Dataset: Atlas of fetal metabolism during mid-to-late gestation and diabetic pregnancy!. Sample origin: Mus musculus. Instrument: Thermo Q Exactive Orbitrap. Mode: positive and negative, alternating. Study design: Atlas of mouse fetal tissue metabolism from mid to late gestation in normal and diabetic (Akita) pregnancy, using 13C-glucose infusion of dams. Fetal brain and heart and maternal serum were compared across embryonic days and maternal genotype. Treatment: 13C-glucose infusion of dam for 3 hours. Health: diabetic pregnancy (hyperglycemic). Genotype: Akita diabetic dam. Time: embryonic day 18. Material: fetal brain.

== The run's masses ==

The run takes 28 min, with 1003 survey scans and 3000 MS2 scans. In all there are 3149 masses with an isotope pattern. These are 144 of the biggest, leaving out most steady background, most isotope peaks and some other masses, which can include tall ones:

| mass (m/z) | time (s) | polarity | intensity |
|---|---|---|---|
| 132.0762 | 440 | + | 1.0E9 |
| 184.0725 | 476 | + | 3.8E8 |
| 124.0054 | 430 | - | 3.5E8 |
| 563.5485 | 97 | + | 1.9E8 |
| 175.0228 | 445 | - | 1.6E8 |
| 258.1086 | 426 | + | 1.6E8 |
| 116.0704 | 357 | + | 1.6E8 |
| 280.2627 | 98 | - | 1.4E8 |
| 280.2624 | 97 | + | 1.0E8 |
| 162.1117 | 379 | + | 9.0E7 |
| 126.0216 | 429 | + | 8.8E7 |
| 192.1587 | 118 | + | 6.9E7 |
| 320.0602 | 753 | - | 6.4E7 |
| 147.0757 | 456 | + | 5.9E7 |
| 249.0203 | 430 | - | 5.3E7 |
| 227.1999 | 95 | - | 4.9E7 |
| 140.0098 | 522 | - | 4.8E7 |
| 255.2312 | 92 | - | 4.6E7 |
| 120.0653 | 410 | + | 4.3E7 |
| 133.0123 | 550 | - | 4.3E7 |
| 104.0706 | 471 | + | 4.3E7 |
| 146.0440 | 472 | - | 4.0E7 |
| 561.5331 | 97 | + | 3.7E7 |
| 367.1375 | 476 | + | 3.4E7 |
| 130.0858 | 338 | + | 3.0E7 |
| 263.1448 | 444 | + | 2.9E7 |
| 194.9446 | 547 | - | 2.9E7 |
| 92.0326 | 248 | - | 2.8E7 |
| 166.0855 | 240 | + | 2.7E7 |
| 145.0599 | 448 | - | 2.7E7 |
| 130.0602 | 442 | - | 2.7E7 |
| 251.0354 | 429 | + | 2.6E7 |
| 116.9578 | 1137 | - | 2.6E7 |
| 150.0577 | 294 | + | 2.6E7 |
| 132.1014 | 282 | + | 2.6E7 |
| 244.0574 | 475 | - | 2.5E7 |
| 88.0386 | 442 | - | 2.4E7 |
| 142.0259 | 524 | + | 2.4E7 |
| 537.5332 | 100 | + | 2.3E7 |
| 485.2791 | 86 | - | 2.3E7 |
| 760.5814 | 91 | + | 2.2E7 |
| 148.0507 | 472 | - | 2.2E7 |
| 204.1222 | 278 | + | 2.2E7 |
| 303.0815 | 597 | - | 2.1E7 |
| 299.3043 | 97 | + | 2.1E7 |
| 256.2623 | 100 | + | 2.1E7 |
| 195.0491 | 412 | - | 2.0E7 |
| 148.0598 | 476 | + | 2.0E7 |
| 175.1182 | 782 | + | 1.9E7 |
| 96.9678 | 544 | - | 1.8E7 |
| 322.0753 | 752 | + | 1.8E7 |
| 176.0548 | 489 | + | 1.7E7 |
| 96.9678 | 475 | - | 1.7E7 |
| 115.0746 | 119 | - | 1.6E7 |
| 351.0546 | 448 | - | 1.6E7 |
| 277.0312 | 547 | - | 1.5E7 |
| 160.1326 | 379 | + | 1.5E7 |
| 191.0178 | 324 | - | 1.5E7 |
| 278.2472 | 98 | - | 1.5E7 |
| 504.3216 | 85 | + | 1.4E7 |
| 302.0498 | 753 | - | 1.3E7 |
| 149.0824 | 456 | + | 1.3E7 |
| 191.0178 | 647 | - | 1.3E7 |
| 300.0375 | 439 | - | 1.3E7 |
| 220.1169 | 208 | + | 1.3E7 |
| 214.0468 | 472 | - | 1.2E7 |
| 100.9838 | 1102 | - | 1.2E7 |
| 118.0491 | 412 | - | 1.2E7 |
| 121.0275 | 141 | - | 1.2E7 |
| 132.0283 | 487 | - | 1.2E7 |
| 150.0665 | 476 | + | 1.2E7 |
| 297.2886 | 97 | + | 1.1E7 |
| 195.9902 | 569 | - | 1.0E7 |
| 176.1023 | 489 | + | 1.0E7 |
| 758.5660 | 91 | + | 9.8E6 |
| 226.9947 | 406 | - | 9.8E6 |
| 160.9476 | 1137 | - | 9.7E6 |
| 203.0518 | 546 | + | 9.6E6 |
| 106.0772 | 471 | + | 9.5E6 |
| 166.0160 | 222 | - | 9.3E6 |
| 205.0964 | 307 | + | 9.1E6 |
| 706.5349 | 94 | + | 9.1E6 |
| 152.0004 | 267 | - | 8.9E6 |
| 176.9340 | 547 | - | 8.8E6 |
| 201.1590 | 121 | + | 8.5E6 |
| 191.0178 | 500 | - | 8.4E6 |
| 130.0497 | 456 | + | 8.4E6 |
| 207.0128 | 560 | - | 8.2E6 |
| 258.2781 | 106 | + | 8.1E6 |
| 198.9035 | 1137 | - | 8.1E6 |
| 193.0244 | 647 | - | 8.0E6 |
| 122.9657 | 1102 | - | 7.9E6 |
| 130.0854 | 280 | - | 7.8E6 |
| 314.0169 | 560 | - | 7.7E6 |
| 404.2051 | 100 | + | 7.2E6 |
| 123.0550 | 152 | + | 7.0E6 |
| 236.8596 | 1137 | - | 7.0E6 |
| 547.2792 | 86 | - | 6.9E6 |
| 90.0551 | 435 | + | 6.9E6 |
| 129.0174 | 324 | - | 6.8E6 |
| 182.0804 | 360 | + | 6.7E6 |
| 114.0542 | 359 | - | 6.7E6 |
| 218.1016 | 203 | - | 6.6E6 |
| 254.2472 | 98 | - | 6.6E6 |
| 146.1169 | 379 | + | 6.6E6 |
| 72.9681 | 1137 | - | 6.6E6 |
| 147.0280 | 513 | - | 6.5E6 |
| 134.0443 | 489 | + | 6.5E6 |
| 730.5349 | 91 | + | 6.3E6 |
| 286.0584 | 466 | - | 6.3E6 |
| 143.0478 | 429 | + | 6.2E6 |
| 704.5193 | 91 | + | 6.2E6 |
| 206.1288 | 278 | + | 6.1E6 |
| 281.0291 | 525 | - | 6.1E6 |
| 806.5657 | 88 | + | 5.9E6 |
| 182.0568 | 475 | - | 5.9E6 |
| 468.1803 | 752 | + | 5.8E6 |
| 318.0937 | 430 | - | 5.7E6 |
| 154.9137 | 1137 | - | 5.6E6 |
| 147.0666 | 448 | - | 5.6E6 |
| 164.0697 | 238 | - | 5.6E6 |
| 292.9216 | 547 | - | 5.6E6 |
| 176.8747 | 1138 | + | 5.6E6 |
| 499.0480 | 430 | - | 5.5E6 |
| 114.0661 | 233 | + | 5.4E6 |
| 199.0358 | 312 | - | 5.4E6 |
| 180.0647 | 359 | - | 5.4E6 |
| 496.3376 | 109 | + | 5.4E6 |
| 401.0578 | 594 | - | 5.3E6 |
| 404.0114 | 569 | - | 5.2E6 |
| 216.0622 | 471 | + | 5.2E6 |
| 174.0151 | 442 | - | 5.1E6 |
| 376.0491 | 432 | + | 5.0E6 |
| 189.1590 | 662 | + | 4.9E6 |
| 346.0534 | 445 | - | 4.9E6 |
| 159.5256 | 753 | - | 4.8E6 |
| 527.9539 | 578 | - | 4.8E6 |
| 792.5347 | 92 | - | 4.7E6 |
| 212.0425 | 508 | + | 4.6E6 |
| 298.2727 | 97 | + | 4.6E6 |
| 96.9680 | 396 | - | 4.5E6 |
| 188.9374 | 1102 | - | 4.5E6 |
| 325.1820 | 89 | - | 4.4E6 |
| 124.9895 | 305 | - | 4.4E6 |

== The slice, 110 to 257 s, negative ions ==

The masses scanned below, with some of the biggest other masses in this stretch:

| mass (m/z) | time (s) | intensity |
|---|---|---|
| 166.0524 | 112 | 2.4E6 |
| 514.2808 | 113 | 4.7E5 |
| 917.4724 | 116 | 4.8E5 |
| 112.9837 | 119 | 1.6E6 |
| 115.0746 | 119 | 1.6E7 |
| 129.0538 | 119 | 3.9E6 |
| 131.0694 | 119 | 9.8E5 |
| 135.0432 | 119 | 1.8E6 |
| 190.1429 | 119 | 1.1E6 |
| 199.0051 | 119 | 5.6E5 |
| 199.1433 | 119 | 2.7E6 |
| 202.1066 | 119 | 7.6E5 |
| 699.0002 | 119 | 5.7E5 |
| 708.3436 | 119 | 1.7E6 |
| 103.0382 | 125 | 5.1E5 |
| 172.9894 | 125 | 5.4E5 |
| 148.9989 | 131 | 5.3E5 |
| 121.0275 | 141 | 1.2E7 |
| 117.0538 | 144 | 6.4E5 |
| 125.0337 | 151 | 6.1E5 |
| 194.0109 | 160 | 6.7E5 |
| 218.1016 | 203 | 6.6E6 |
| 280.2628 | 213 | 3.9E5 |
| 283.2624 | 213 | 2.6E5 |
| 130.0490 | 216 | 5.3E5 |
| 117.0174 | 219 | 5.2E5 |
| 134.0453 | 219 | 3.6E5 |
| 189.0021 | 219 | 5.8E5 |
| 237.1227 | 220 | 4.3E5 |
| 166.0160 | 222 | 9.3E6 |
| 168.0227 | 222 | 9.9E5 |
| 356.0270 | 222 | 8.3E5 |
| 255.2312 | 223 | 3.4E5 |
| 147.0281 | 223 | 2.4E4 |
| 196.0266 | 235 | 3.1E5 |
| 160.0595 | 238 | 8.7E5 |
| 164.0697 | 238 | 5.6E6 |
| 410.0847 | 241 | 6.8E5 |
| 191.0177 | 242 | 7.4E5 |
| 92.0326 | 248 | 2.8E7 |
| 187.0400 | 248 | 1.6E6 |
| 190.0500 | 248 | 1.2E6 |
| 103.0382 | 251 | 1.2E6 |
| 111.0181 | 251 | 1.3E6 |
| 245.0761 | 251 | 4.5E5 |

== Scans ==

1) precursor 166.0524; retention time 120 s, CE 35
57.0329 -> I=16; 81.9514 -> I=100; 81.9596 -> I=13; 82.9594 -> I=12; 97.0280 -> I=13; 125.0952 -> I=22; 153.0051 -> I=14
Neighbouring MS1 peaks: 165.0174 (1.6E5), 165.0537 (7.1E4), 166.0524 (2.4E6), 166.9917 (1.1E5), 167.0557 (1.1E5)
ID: Likely inorganic or metal-containing ion. Confidence 0.80.

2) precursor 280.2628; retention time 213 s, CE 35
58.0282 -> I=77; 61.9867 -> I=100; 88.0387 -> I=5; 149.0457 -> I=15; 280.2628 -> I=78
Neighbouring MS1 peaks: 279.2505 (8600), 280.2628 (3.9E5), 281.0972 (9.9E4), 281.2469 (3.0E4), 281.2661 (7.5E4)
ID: Ion formula probably C18H34NO-. A better scan would help confirm this. Some main peaks are unassigned, so the spectrum may be mixed.

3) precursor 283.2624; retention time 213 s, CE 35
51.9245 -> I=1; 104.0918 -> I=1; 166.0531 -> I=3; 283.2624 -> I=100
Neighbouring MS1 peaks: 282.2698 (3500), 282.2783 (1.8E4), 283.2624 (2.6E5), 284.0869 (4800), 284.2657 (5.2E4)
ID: Ion formula probably C18H35O2-.

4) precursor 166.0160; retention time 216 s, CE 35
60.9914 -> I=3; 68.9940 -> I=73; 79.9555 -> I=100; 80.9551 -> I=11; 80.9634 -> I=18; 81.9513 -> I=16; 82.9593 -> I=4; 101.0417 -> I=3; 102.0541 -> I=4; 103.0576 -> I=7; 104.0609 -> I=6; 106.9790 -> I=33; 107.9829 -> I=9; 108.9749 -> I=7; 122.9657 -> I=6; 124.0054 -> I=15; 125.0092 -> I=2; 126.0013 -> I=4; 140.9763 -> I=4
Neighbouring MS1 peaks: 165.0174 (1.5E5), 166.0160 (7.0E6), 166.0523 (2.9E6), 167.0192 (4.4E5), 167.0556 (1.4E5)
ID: Likely inorganic or metal-containing ion. Confidence 0.80.

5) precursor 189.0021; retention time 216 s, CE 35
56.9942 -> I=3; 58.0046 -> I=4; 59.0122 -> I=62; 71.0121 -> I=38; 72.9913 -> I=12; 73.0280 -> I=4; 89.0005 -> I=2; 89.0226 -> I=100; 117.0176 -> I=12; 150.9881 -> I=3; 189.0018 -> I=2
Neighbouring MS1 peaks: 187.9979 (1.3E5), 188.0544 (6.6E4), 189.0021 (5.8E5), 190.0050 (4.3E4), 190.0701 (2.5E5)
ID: Ion formula probably C6H5O7-. A better scan would help confirm this. Some main peaks are unassigned, so the spectrum may be mixed.

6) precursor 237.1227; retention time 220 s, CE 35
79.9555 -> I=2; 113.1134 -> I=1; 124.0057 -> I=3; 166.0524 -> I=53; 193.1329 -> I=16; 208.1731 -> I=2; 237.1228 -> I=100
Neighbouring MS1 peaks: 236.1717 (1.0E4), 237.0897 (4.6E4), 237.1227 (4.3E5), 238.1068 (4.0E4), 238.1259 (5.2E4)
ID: Ion formula probably C12H17N2O3-. A better scan would help confirm this.

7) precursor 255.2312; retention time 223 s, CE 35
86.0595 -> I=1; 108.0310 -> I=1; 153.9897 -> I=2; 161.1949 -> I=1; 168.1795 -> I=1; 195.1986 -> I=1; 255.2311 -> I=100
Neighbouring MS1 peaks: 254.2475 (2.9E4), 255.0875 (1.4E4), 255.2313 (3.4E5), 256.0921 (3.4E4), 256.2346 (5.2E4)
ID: Ion formula probably C16H31O2-.

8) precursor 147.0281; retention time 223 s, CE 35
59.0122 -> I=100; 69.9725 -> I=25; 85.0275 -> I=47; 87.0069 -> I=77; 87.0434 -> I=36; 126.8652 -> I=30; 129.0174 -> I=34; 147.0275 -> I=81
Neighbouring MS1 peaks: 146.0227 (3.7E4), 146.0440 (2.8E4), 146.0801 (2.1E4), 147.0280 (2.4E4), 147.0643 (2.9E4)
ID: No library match. No formula scored well. Neutral losses: H2O to 129.0174, C2H4O2 to 87.0069. The spectrum may be mixed.

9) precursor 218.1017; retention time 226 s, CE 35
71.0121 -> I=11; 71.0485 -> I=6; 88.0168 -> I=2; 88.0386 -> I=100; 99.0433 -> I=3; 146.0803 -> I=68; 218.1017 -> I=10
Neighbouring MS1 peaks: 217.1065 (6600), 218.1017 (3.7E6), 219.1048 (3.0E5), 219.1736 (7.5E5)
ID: Best structure, with high confidence: pantothenic acid, CC(C)(CO)C(O)C(=O)NCCC(=O)O (C9H17NO5, [M-H]-).

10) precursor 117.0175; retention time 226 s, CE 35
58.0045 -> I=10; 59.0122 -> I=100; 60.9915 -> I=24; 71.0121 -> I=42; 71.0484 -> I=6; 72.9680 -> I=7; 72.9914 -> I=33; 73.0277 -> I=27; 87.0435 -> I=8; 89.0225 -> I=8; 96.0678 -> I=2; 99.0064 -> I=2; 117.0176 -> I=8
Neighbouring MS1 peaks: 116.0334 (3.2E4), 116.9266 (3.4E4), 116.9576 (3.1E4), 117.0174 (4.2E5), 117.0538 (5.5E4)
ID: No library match. No formula scored well. Neutral losses: CO2 to 73.0277, CH2O2 to 71.0121.

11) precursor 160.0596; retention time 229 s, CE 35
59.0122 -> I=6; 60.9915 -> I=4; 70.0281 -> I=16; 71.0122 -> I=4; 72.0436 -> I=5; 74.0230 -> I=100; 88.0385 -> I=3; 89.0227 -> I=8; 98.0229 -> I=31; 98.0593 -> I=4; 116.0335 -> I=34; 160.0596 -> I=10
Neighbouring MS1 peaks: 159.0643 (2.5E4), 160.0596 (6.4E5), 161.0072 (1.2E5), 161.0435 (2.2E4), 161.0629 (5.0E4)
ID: Likely N-acetyl-threonine, CC(=O)NC(C(=O)O)C(C)O (C6H11NO4, [M-H]-). Some main peaks are unassigned, so the spectrum may be mixed.

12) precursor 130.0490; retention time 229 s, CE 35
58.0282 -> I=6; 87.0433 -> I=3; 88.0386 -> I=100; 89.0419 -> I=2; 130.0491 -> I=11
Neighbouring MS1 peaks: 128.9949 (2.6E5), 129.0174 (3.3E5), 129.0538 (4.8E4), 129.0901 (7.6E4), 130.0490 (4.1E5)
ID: The ion is C5H8NO3-. A better scan would help confirm this. Some main peaks are unassigned, so the spectrum may be mixed.

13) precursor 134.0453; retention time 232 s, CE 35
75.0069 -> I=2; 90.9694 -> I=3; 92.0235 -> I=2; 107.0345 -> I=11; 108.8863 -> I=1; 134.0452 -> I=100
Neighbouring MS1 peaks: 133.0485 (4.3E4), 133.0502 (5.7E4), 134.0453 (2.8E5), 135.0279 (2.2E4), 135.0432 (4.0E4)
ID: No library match. Formula candidates: C4H8NO4-, score 0.23. Neutral losses: HCN to 107.0345.

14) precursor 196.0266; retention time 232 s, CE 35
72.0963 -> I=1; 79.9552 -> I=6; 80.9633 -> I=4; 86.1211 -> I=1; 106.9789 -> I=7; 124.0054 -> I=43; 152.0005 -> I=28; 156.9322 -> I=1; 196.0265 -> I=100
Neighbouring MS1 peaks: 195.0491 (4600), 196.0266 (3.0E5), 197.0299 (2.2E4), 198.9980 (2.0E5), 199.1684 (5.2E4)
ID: Likely formula C5H11NO5S ([M-H]-, ion C5H10NO5S-).

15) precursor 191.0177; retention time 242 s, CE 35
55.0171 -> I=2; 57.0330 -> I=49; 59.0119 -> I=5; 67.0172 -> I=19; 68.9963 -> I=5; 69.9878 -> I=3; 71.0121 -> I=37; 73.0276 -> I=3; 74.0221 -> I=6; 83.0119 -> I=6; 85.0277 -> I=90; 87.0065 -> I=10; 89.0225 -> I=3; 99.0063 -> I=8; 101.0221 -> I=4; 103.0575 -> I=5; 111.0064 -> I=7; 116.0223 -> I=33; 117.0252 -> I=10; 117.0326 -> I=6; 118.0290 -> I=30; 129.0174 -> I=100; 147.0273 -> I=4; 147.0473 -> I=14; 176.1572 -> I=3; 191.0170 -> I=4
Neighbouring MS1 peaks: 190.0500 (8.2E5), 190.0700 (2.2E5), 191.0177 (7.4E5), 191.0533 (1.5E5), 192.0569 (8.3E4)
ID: The ion is C6H7O7-. Some main peaks are unassigned, so the spectrum may be mixed.

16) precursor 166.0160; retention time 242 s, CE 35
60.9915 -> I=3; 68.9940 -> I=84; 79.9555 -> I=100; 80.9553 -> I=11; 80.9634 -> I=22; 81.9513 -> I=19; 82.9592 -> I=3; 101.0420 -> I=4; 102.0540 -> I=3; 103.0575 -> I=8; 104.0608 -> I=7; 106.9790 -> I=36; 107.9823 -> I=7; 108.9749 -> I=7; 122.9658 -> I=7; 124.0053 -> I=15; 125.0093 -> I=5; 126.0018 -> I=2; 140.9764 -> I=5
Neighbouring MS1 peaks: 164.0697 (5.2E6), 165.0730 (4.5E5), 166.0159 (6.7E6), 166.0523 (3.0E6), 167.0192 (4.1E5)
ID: Likely inorganic or metal-containing ion. Confidence 0.80.

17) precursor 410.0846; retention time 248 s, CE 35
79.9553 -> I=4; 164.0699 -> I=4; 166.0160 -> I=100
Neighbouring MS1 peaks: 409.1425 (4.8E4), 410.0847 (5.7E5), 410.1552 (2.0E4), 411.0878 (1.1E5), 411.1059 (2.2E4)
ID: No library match. Formula candidates: C19H15F3NO6-, score 0.18.

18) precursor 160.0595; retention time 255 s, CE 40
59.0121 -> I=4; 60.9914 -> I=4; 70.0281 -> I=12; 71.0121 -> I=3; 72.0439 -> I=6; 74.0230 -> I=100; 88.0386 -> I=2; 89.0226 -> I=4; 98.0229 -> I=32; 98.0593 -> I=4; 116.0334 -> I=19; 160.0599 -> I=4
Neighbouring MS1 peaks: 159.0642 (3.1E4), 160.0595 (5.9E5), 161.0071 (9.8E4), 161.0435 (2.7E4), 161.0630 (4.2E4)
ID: Likely N-acetyl-threonine, CC(=O)NC(C(=O)O)C(C)O (C6H11NO4, [M-H]-). Some main peaks are unassigned, so the spectrum may be mixed.

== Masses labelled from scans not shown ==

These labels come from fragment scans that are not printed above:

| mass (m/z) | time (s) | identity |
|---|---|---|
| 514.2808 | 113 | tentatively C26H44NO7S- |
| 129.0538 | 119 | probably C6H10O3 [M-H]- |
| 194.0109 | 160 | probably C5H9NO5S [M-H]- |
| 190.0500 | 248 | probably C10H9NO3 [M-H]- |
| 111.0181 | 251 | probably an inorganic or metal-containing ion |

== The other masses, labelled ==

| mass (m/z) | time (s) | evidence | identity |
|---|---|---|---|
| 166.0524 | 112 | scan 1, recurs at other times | probably an inorganic or metal-containing ion (perhaps background, or a peak's tail) |
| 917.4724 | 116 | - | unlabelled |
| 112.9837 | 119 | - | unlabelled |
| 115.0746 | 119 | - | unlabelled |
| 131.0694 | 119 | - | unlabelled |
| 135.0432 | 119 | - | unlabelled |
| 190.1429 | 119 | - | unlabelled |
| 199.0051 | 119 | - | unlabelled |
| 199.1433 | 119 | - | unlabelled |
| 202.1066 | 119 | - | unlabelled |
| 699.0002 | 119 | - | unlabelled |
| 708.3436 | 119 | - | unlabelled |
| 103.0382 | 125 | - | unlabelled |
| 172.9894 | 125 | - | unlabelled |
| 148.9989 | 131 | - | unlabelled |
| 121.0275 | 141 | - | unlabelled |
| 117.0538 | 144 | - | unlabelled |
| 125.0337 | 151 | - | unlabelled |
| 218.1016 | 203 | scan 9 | likely pantothenic acid, C9H17NO5 [M-H]- |
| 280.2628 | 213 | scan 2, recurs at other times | tentatively C18H34NO- (the spectrum may be mixed) (perhaps background, or a peak's tail) |
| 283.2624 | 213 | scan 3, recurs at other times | tentatively C18H35O2- (perhaps background, or a peak's tail) |
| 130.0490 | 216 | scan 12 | probably C5H8NO3- (the spectrum may be mixed) |
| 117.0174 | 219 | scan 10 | unlabelled |
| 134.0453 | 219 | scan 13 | unlabelled |
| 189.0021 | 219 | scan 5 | tentatively C6H5O7- (the spectrum may be mixed) |
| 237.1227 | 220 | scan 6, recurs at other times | tentatively C12H17N2O3- (perhaps background, or a peak's tail) |
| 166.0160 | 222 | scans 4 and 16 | probably an inorganic or metal-containing ion |
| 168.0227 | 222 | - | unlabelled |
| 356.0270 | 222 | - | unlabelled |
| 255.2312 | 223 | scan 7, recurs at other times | tentatively C16H31O2- (perhaps background, or a peak's tail) |
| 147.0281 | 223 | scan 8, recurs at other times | unlabelled (perhaps background, or a peak's tail) |
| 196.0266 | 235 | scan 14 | probably C5H11NO5S [M-H]- |
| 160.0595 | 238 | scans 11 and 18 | likely N-acetyl-threonine, C6H11NO4 [M-H]- (the spectrum may be mixed) |
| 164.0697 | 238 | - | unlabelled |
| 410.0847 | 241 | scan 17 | unlabelled |
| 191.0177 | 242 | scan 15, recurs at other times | probably C6H7O7- (the spectrum may be mixed) (perhaps background, or a peak's tail) |
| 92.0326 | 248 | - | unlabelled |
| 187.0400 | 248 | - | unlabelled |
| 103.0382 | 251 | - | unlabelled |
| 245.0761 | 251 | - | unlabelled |